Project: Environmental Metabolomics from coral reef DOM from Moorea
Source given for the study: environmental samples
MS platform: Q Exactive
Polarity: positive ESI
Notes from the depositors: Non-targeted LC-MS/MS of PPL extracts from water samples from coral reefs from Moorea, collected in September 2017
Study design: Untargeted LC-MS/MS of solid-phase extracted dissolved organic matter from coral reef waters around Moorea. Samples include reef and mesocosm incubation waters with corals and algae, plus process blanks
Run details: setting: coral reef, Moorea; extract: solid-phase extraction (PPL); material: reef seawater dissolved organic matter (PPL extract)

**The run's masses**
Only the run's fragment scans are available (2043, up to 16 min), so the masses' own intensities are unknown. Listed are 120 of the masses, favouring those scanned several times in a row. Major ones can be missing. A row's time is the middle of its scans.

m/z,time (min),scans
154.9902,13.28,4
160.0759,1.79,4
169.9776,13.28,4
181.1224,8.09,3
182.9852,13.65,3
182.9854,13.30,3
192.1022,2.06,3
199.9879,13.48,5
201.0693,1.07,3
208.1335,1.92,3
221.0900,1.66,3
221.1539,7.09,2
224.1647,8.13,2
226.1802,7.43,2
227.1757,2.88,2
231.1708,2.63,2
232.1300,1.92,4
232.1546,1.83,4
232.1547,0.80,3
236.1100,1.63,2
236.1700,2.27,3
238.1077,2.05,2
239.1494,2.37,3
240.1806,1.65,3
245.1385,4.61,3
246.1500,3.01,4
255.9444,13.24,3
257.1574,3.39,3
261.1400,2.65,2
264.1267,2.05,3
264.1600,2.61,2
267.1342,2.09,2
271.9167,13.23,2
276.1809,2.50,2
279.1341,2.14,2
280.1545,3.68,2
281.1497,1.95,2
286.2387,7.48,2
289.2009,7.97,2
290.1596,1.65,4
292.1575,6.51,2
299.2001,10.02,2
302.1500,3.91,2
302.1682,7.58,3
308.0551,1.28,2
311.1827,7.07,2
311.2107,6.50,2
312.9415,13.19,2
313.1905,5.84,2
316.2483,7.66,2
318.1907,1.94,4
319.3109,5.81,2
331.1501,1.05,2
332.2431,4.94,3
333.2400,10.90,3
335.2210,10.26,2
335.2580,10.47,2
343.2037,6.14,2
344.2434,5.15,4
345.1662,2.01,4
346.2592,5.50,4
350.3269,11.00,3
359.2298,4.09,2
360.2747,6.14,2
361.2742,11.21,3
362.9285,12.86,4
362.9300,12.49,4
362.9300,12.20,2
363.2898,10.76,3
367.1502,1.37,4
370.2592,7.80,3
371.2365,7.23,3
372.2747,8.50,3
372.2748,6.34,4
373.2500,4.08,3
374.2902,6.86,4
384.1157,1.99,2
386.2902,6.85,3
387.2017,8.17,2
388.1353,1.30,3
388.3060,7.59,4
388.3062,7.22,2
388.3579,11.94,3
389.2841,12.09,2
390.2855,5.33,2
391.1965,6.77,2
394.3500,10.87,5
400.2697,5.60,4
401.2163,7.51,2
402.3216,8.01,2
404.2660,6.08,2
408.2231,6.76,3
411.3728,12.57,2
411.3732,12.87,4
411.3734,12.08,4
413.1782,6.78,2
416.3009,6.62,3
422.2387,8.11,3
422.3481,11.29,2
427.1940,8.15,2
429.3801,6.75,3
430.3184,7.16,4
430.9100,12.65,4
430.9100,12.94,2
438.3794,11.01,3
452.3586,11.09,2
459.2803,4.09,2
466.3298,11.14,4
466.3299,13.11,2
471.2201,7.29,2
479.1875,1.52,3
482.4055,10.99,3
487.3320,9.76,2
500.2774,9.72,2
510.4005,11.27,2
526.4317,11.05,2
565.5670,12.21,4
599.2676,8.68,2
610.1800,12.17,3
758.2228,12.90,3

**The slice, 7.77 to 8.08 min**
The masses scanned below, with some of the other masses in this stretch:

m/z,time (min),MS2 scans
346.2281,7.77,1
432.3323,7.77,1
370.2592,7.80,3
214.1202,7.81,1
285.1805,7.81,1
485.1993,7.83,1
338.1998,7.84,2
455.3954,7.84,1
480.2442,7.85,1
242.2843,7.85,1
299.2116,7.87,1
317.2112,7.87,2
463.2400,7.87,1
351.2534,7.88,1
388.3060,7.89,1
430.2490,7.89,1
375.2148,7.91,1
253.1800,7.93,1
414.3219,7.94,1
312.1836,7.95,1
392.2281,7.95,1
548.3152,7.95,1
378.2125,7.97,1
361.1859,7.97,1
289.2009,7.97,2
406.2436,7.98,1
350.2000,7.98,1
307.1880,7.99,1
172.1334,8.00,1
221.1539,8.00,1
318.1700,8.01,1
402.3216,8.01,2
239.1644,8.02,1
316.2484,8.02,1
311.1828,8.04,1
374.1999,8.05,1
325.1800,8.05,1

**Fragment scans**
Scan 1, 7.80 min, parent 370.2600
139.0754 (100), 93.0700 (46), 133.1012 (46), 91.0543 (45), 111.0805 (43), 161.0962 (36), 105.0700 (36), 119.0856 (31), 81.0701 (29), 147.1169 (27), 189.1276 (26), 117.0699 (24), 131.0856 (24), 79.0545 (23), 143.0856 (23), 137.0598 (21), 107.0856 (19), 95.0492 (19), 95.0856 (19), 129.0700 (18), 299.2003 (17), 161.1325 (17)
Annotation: Ion formula C20H36NO5+; adduct and structure open. Estimated probability 1.00.
Annotated peaks: m/z 79.0545 C6H7+; m/z 81.0701 C6H9+; m/z 91.0543 C7H7+; m/z 93.0700 C7H9+; m/z 95.0492 C6H7O+; m/z 95.0856 C7H11+; m/z 105.0700 C8H9+; m/z 107.0856 C8H11+; m/z 111.0805 C7H11O+; m/z 117.0699 C9H9+; m/z 119.0856 C9H11+; m/z 129.0700 C10H9+; m/z 131.0856 C10H11+; m/z 133.1012 C10H13+; m/z 137.0598 C8H9O2+; m/z 139.0754 C8H11O2+; m/z 143.0856 C11H11+; m/z 147.1169 C11H15+; m/z 161.0962 C11H13O+; m/z 161.1325 C12H17+; m/z 189.1276 C13H17O+; m/z 299.2003 C20H27O2+

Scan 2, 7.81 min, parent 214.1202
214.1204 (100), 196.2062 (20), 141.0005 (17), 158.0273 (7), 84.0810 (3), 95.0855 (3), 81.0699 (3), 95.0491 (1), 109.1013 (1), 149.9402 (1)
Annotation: Ion formula C12H17NNaO+; adduct and structure open. This ion alone may not settle the call.

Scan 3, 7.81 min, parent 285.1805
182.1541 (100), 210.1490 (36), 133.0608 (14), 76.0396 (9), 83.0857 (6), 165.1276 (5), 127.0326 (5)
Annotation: Ion C14H25N2O4+, likely [M+H]+ of C14H24N2O4; structure open. Estimated probability 0.70.
Annotated peaks: m/z 76.0396 C2H6NO2+; m/z 83.0857 C6H11+; m/z 133.0608 C4H9N2O3+ (C10H16O lost); m/z 165.1276 C11H17O+ (C3H8N2O3 lost); m/z 182.1541 C11H20NO+ (C3H5NO3 lost); m/z 210.1490 C12H20NO2+ (C2H5NO2 lost)

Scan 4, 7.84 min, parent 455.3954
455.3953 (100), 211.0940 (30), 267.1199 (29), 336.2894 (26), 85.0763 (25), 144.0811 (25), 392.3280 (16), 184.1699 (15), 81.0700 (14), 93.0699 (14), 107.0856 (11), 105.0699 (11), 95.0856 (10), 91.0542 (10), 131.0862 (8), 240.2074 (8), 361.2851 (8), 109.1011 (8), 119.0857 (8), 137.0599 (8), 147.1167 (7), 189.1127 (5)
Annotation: Fragments with one fitting formula: 147.1167 C11H15+, 144.0811 C10H10N+, 131.0862 C10H11+, 119.0857 C9H11+, 109.1011 C8H13+, 107.0856 C8H11+, 105.0699 C8H9+, 95.0856 C7H11+, 93.0699 C7H9+, 91.0542 C7H7+, 85.0763 C4H9N2+, 81.0700 C6H9+. Commonly read as 91.0542 (benzyl or tropylium), though other structures fit. Formula: undetermined. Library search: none.

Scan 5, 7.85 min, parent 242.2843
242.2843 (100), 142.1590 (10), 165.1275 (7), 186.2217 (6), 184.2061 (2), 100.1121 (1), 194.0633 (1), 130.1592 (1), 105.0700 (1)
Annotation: Best structure, with high confidence: Tetrabutylammonium, CCCC[N+](CCCC)(CCCC)CCCC (C16H36N, [M]+). Estimated probability 0.92. Likely class: Organonitrogen compounds.
Chance of each structure for C16H36N [M]+: Tetrabutylammonium, CCCC[N+](CCCC)(CCCC)CCCC: 92%; something else: 8%
Annotated peaks: m/z 100.1121 C6H14N+ (C10H22 lost); m/z 130.1592 C8H20N+ (C8H16 lost); m/z 142.1590 C9H20N+ (C7H16 lost); m/z 184.2061 C12H26N+ (C4H10 lost); m/z 186.2217 C12H28N+ (C4H8 lost); m/z 242.2843 C16H36N+ precursor

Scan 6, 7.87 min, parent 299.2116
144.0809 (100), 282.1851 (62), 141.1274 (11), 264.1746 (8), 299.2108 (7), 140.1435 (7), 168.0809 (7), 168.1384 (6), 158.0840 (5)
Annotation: Ion C19H27N2O+, likely [M+H]+ of C19H26N2O; structure open. Estimated probability 0.92.
Annotated peaks: m/z 140.1435 C9H18N+ (C10H9NO lost); m/z 141.1274 C9H17O+ (C10H10N2 lost); m/z 144.0809 C10H10N+ (C9H17NO lost); m/z 168.0809 C12H10N+ (C7H17NO lost); m/z 168.1384 C10H18NO+ (C9H9N lost); m/z 264.1746 C19H22N+ (H2O + NH3 lost); m/z 282.1851 C19H24NO+ (NH3 lost); m/z 299.2108 C19H27N2O+ precursor

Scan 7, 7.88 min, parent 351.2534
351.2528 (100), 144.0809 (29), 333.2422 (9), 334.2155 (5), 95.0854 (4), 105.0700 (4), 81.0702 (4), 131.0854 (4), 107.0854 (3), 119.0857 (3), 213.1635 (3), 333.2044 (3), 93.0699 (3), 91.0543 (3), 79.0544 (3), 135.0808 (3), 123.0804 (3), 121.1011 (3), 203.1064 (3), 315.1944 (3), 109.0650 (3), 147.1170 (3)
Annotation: Ion C21H35O4+, likely [M+H]+ of C21H34O4; structure open.

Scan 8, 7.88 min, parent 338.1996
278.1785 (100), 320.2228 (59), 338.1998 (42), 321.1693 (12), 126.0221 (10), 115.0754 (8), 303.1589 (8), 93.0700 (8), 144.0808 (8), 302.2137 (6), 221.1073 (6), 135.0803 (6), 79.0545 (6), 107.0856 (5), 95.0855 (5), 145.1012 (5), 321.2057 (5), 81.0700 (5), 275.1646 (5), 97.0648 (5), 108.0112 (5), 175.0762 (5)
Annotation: Ion C15H32NO5S+, likely [M+H]+ of C15H31NO5S; structure open. This scan alone may not settle the call. Estimated probability 0.74.
Annotated peaks: m/z 79.0545 C6H7+; m/z 81.0700 C6H9+; m/z 93.0700 C7H9+; m/z 95.0855 C7H11+; m/z 97.0648 C6H9O+; m/z 107.0856 C8H11+; m/z 108.0112 C2H6NO2S+; m/z 115.0754 C6H11O2+; m/z 126.0221 C2H8NO3S+; m/z 135.0803 C9H11O+; m/z 144.0808 C10H10N+; m/z 145.1012 C11H13+; m/z 175.0762 C11H11O2+; m/z 278.1785 C13H28NO3S+ (C2H4O2 lost); m/z 338.1998 C15H32NO5S+ precursor

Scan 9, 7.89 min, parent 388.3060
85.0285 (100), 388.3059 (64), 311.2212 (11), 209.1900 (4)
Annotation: Level 3: CAR 14:0;O | C21H41NO5 | [M+H]+.
Annotated peaks: m/z 85.0285 C4H5O2+; m/z 209.1900 C14H25O+ (C7H17NO4 lost); m/z 311.2212 C18H31O4+; m/z 388.3059 C21H42NO5+ precursor

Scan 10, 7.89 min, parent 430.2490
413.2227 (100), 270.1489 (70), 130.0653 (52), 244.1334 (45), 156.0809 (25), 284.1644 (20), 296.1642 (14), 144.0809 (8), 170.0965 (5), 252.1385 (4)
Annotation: Ion formula C27H32N3O2+; adduct and structure open. Estimated probability 0.96.
Annotated peaks: m/z 130.0653 C9H8N+; m/z 144.0809 C10H10N+; m/z 156.0809 C11H10N+; m/z 170.0965 C12H12N+; m/z 244.1334 C15H18NO2+ (C12H14N2 lost); m/z 252.1385 C17H18NO+ (C10H14N2O lost); m/z 270.1489 C17H20NO2+ (C10H12N2 lost); m/z 284.1644 C18H22NO2+ (C9H10N2 lost); m/z 296.1642 C19H22NO2+ (C8H10N2 lost); m/z 413.2227 C27H29N2O2+ (NH3 lost)

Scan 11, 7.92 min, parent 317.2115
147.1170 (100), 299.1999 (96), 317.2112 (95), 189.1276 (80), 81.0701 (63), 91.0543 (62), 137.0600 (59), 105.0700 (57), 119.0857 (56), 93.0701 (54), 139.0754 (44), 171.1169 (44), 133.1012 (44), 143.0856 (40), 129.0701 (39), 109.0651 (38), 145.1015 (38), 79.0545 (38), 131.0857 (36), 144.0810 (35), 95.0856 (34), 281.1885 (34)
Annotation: Ion formula C20H29O3+; adduct and structure open. Estimated probability 1.00.
Annotated peaks: m/z 79.0545 C6H7+; m/z 81.0701 C6H9+; m/z 91.0543 C7H7+; m/z 93.0701 C7H9+; m/z 95.0856 C7H11+; m/z 105.0700 C8H9+; m/z 109.0651 C7H9O+; m/z 119.0857 C9H11+ (C11H18O3 lost); m/z 129.0701 C10H9+ (C10H20O3 lost); m/z 131.0857 C10H11+ (C10H18O3 lost); m/z 133.1012 C10H13+ (C10H16O3 lost); m/z 137.0600 C8H9O2+ (C12H20O lost); m/z 139.0754 C8H11O2+ (C12H18O lost); m/z 143.0856 C11H11+ (C9H18O3 lost); m/z 145.1015 C11H13+ (C9H16O3 lost); m/z 147.1170 C11H15+ (C9H14O3 lost); m/z 171.1169 C13H15+ (C7H14O3 lost); m/z 189.1276 C13H17O+ (C7H12O2 lost); m/z 299.1999 C20H27O2+ (H2O lost); m/z 317.2112 C20H29O3+ precursor

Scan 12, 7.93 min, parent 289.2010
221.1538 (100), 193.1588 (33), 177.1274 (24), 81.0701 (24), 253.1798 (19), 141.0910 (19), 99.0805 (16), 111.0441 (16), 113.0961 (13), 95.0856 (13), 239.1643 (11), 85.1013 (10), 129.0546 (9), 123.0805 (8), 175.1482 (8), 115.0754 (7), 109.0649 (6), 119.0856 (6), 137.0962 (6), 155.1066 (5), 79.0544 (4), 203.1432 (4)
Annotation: Ion C15H29O5+, likely [M+H]+ of C15H28O5; structure open. Estimated probability 0.99.
Annotated peaks: m/z 79.0544 C6H7+; m/z 81.0701 C6H9+; m/z 85.1013 C6H13+; m/z 95.0856 C7H11+ (C8H18O5 lost); m/z 99.0805 C6H11O+ (C9H18O4 lost); m/z 109.0649 C7H9O+; m/z 111.0441 C6H7O2+; m/z 113.0961 C7H13O+ (C8H16O4 lost); m/z 115.0754 C6H11O2+ (C9H18O3 lost); m/z 119.0856 C9H11+; m/z 123.0805 C8H11O+; m/z 129.0546 C6H9O3+ (C9H20O2 lost); m/z 137.0962 C9H13O+; m/z 141.0910 C8H13O2+ (C7H16O3 lost); m/z 155.1066 C9H15O2+ (C6H14O3 lost); m/z 175.1482 C13H19+; m/z 177.1274 C12H17O+; m/z 193.1588 C13H21O+; m/z 203.1432 C14H19O+; m/z 221.1538 C14H21O2+; m/z 239.1643 C14H23O3+; m/z 253.1798 C15H25O3+ (2 H2O lost)

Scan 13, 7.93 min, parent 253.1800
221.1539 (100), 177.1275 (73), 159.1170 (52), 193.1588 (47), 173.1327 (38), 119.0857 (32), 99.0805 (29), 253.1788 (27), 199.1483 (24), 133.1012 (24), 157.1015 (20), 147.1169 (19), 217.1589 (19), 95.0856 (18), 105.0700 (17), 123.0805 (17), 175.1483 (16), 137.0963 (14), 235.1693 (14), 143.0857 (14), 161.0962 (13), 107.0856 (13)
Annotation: Elutes with scan 12, and together they fit one molecule, C15H28O5, as [M+H]+ there and [M+H-2H2O]+ here. So this ion is probably C15H25O3+.
Annotated peaks: m/z 95.0856 C7H11+ (C8H14O3 lost); m/z 99.0805 C6H11O+ (C9H14O2 lost); m/z 105.0700 C8H9+ (C7H16O3 lost); m/z 107.0856 C8H11+ (C7H14O3 lost); m/z 119.0857 C9H11+ (C6H14O3 lost); m/z 123.0805 C8H11O+ (C7H14O2 lost); m/z 133.1012 C10H13+ (C5H12O3 lost); m/z 137.0963 C9H13O+ (C6H12O2 lost); m/z 147.1169 C11H15+ (C4H10O3 lost); m/z 157.1015 C12H13+; m/z 159.1170 C12H15+; m/z 173.1327 C13H17+; m/z 175.1483 C13H19+ (C2H6O3 lost); m/z 177.1275 C12H17O+ (C3H8O2 lost); m/z 193.1588 C13H21O+ (C2H4O2 lost); m/z 199.1483 C15H19+ (3 H2O lost); m/z 217.1589 C15H21O+ (2 H2O lost); m/z 221.1539 C14H21O2+ (CH4O lost); m/z 235.1693 C15H23O2+ (H2O lost); m/z 253.1788 C15H25O3+ precursor

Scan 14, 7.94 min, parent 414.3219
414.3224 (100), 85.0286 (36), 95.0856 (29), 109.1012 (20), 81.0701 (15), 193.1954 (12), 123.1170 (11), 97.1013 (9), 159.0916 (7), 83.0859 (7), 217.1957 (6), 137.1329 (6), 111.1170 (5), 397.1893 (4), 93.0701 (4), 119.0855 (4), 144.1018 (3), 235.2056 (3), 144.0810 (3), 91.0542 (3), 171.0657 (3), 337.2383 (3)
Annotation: [M+H]+ of CAR 16:1;O, C23H43NO5 (rule-based lipid annotation).
Annotated peaks: m/z 81.0701 C6H9+; m/z 83.0859 C6H11+; m/z 85.0286 C4H5O2+; m/z 91.0542 C7H7+; m/z 93.0701 C7H9+; m/z 95.0856 C7H11+; m/z 97.1013 C7H13+; m/z 109.1012 C8H13+; m/z 111.1170 C8H15+; m/z 119.0855 C9H11+; m/z 123.1170 C9H15+; m/z 137.1329 C10H17+; m/z 144.0810 C10H10N+; m/z 144.1018 C7H14NO2+; m/z 171.0657 C8H11O4+; m/z 193.1954 C14H25+; m/z 217.1957 C16H25+; m/z 235.2056 C16H27O+ (C7H17NO4 lost); m/z 337.2383 C20H33O4+; m/z 414.3224 C23H44NO5+ precursor

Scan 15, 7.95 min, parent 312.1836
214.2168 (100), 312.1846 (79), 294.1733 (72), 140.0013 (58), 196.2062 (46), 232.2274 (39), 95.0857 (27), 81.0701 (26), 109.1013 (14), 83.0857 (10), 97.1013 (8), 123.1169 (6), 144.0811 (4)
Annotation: Mass differences fit H2O to 294.1733, SO3 to 232.2274. Candidate ion formulas, none certain: C13H30NO5S+ 0.80. If right, neutral C13H29NO5S, [M+H]+. If C13H30NO5S+: fragments: 294.1733 C13H28NO4S+, 232.2274 C13H30NO2+, 214.2168 C13H28NO+, 144.0811 C10H10N+, 140.0013 C2H6NO4S+, 123.1169 C9H15+, 109.1013 C8H13+, 97.1013 C7H13+, 95.0857 C7H11+, 83.0857 C6H11+, 81.0701 C6H9+. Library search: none.

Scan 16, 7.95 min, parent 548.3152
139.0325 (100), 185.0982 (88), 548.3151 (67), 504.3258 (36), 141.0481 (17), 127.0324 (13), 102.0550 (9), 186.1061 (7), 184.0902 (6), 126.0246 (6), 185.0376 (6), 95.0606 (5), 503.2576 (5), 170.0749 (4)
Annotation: Tentative composition C29H46N3O5S+. Estimated probability 0.59.
Annotated peaks: m/z 95.0606 C5H7N2+; m/z 102.0550 C4H8NO2+; m/z 127.0324 C5H7N2S+; m/z 139.0325 C6H7N2S+; m/z 141.0481 C6H9N2S+; m/z 170.0749 C7H12N3S+; m/z 184.0902 C8H14N3S+; m/z 185.0376 C7H9N2O2S+; m/z 186.1061 C8H16N3S+; m/z 503.2576 C27H39N2O5S+ (C2H7N lost); m/z 504.3258 C28H46N3O3S+ (CO2 lost); m/z 548.3151 C29H46N3O5S+ precursor

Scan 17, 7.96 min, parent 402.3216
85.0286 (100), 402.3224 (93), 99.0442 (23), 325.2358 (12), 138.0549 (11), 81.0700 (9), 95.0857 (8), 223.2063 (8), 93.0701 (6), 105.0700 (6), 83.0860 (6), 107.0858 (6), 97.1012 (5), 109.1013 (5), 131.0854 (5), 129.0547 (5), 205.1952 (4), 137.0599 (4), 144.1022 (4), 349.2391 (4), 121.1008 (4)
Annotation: acylcarnitine; CAR 15:0;O; C22H43NO5; [M+H]+.
Annotated peaks: m/z 81.0700 C6H9+; m/z 83.0860 C6H11+; m/z 85.0286 C4H5O2+; m/z 93.0701 C7H9+; m/z 95.0857 C7H11+; m/z 97.1012 C7H13+; m/z 99.0442 C5H7O2+; m/z 105.0700 C8H9+; m/z 107.0858 C8H11+; m/z 109.1013 C8H13+; m/z 121.1008 C9H13+; m/z 129.0547 C6H9O3+; m/z 131.0854 C10H11+; m/z 137.0599 C8H9O2+; m/z 138.0549 C7H8NO2+; m/z 144.1022 C7H14NO2+; m/z 205.1952 C15H25+; m/z 223.2063 C15H27O+ (C7H17NO4 lost); m/z 402.3224 C22H44NO5+ precursor

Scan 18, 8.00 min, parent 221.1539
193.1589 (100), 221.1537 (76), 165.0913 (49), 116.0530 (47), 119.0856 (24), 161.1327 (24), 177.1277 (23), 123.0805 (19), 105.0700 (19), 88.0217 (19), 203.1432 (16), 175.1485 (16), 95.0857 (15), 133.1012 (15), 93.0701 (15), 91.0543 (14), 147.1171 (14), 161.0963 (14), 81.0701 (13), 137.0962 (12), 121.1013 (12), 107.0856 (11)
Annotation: Ion formula C14H21O2+; adduct and structure open. Estimated probability 1.00.
Annotated peaks: m/z 81.0701 C6H9+ (C8H12O2 lost); m/z 91.0543 C7H7+ (C7H14O2 lost); m/z 93.0701 C7H9+ (C7H12O2 lost); m/z 95.0857 C7H11+ (C7H10O2 lost); m/z 105.0700 C8H9+ (C6H12O2 lost); m/z 107.0856 C8H11+ (C6H10O2 lost); m/z 119.0856 C9H11+ (C5H10O2 lost); m/z 121.1013 C9H13+ (C5H8O2 lost); m/z 123.0805 C8H11O+ (C6H10O lost); m/z 133.1012 C10H13+ (C4H8O2 lost); m/z 137.0962 C9H13O+ (C5H8O lost); m/z 147.1171 C11H15+ (C3H6O2 lost); m/z 161.0963 C11H13O+ (C3H8O lost); m/z 161.1327 C12H17+ (C2H4O2 lost); m/z 165.0913 C10H13O2+ (C4H8 lost); m/z 175.1485 C13H19+ (CH2O2 lost); m/z 177.1277 C12H17O+ (C2H4O lost); m/z 193.1589 C13H21O+ (CO lost); m/z 203.1432 C14H19O+ (H2O lost); m/z 221.1537 C14H21O2+ precursor

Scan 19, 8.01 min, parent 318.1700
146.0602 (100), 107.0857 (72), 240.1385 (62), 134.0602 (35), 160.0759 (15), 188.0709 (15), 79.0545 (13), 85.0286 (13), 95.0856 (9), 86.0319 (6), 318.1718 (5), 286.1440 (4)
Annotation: Ion formula C18H24NO4+; adduct and structure open. Estimated probability 0.98.
Annotated peaks: m/z 79.0545 C6H7+; m/z 85.0286 C4H5O2+; m/z 95.0856 C7H11+; m/z 107.0857 C8H11+; m/z 134.0602 C8H8NO+ (C10H16O3 lost); m/z 146.0602 C9H8NO+ (C9H16O3 lost); m/z 160.0759 C10H10NO+ (C8H14O3 lost); m/z 188.0709 C11H10NO2+ (C7H14O2 lost); m/z 240.1385 C16H18NO+ (C2H6O3 lost); m/z 286.1440 C17H20NO3+ (CH4O lost); m/z 318.1718 C18H24NO4+ precursor

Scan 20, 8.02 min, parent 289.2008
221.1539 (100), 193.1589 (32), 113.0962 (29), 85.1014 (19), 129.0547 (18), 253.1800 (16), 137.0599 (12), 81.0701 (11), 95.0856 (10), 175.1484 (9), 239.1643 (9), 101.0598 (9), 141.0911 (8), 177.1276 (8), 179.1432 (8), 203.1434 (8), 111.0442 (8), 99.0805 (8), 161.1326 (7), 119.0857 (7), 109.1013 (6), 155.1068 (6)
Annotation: Ion C15H29O5+, likely [M+H]+ of C15H28O5; structure open. Estimated probability 1.00.
Annotated peaks: m/z 81.0701 C6H9+; m/z 85.1014 C6H13+; m/z 95.0856 C7H11+ (C8H18O5 lost); m/z 99.0805 C6H11O+ (C9H18O4 lost); m/z 101.0598 C5H9O2+ (C10H20O3 lost); m/z 109.1013 C8H13+ (C7H16O5 lost); m/z 111.0442 C6H7O2+; m/z 113.0962 C7H13O+ (C8H16O4 lost); m/z 119.0857 C9H11+; m/z 129.0547 C6H9O3+ (C9H20O2 lost); m/z 137.0599 C8H9O2+; m/z 141.0911 C8H13O2+ (C7H16O3 lost); m/z 155.1068 C9H15O2+ (C6H14O3 lost); m/z 161.1326 C12H17+; m/z 175.1484 C13H19+; m/z 177.1276 C12H17O+; m/z 179.1432 C12H19O+; m/z 193.1589 C13H21O+; m/z 203.1434 C14H19O+; m/z 221.1539 C14H21O2+; m/z 239.1643 C14H23O3+; m/z 253.1800 C15H25O3+ (2 H2O lost)

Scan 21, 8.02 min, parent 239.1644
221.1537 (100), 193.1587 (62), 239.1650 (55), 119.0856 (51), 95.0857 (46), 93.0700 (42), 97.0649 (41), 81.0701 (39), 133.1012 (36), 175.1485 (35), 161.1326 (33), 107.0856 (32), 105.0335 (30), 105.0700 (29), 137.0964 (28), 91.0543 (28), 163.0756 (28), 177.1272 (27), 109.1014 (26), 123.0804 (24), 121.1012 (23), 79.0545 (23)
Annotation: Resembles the [M+H-H2O]+ spectrum of 5-hydroxyculmorin (CC1(C)C(O)CCC2(C)C3C(O)CC2(C)C(O)C31, m/z 237.1849); the precursor differs by +O -CH2. Ion formula C14H23O3+. The scaffold is a hypothesis.
Annotated peaks: m/z 81.0701 C6H9+ (C8H14O3 lost); m/z 91.0543 C7H7+ (C7H16O3 lost); m/z 93.0700 C7H9+ (C7H14O3 lost); m/z 95.0857 C7H11+ (C7H12O3 lost); m/z 97.0649 C6H9O+ (C8H14O2 lost); m/z 105.0700 C8H9+ (C6H14O3 lost); m/z 107.0856 C8H11+ (C6H12O3 lost); m/z 109.1014 C8H13+ (C6H10O3 lost); m/z 119.0856 C9H11+ (C5H12O3 lost); m/z 121.1012 C9H13+ (C5H10O3 lost); m/z 123.0804 C8H11O+ (C6H12O2 lost); m/z 133.1012 C10H13+ (C4H10O3 lost); m/z 137.0964 C9H13O+ (C5H10O2 lost); m/z 161.1326 C12H17+ (C2H6O3 lost); m/z 175.1485 C13H19+ (CH2O2 + H2O lost); m/z 177.1272 C12H17O+ (C2H6O2 lost); m/z 193.1587 C13H21O+ (CH2O2 lost); m/z 221.1537 C14H21O2+ (H2O lost); m/z 239.1650 C14H23O3+ precursor

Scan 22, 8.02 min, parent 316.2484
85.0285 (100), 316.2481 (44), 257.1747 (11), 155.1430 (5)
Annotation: Lipid: CAR 10:0 (C17H33NO4, [M+H]+).
Annotated peaks: m/z 85.0285 C4H5O2+; m/z 155.1430 C10H19O+ (C7H15NO3 lost); m/z 257.1747 C14H25O4+ (C3H9N lost); m/z 316.2481 C17H34NO4+ precursor

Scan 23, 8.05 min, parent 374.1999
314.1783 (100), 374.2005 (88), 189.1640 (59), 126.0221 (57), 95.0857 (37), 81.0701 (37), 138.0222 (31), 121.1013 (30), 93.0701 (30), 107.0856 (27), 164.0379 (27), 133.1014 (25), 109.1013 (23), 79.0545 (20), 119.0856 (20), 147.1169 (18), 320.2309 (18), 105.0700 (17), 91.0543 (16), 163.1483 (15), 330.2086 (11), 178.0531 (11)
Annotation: Tentative composition C18H32NO5S+. Estimated probability 0.81.
Annotated peaks: m/z 79.0545 C6H7+; m/z 81.0701 C6H9+; m/z 91.0543 C7H7+; m/z 93.0701 C7H9+; m/z 95.0857 C7H11+; m/z 105.0700 C8H9+; m/z 107.0856 C8H11+; m/z 109.1013 C8H13+; m/z 119.0856 C9H11+; m/z 121.1013 C9H13+; m/z 126.0221 C2H8NO3S+; m/z 133.1014 C10H13+; m/z 138.0222 C3H8NO3S+; m/z 147.1169 C11H15+; m/z 163.1483 C12H19+; m/z 164.0379 C5H10NO3S+; m/z 178.0531 C6H12NO3S+ (C12H20O2 lost); m/z 189.1640 C14H21+ (C4H11NO5S lost); m/z 314.1783 C16H28NO3S+ (C2H4O2 lost); m/z 330.2086 C17H32NO3S+ (CO2 lost); m/z 374.2005 C18H32NO5S+ precursor

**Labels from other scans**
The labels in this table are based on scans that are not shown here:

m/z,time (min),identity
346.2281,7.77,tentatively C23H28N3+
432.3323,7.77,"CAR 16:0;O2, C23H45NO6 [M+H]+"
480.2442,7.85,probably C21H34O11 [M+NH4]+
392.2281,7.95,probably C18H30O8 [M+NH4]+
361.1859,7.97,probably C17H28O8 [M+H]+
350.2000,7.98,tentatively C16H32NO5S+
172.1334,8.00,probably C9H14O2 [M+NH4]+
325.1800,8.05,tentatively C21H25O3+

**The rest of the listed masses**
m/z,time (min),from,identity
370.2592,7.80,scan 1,C20H36NO5+
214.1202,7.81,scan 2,probably C12H17NNaO+
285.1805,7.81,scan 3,probably C14H24N2O4 [M+H]+
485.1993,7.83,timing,probably [M+Na]+ of the molecule that gives 480.2442 (C21H34O11)
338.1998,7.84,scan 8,probably C15H31NO5S [M+H]+
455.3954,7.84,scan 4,unknown
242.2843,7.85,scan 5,"Tetrabutylammonium, C16H36N [M]+, usually a lab contaminant"
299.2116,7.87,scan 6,probably C19H26N2O [M+H]+
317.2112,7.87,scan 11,C20H29O3+
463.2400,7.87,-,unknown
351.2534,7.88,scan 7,probably C21H34O4 [M+H]+
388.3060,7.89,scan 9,"CAR 14:0;O, C21H41NO5 [M+H]+"
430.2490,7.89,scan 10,C27H32N3O2+
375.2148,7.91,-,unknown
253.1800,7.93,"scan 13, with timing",probably [M+H-2H2O]+ of the molecule that gives 289.2009 (C15H28O5)
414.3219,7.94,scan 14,"CAR 16:1;O, C23H43NO5 [M+H]+"
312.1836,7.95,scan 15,unknown
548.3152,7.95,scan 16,tentatively C29H46N3O5S+
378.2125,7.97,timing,probably [M+NH4]+ of the molecule that gives 361.1859 (C17H28O8)
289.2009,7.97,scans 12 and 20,probably C15H28O5 [M+H]+
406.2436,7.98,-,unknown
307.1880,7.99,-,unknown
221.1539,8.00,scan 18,C14H21O2+
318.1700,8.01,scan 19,C18H24NO4+
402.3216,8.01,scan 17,"CAR 15:0;O, C22H43NO5 [M+H]+"
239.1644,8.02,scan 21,C14H23O3+
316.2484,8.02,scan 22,"CAR 10:0, C17H33NO4 [M+H]+"
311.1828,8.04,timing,probably [M+Na]+ of the molecule that gives 289.2009 (C15H28O5)
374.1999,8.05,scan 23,tentatively C18H32NO5S+

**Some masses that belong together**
- At 7.85 min, 2 masses probably come from one molecule, C21H34O11: 480.2442 [M+NH4]+ and 485.1993 [M+Na]+.
- At 7.97 min, 2 masses probably come from one molecule, C17H28O8: 361.1859 [M+H]+ and 378.2125 [M+NH4]+.
- At 7.97 min, 3 masses probably come from one molecule, C15H28O5: 289.2009 [M+H]+, 311.1828 [M+Na]+ and 253.1800 [M+H-2H2O]+.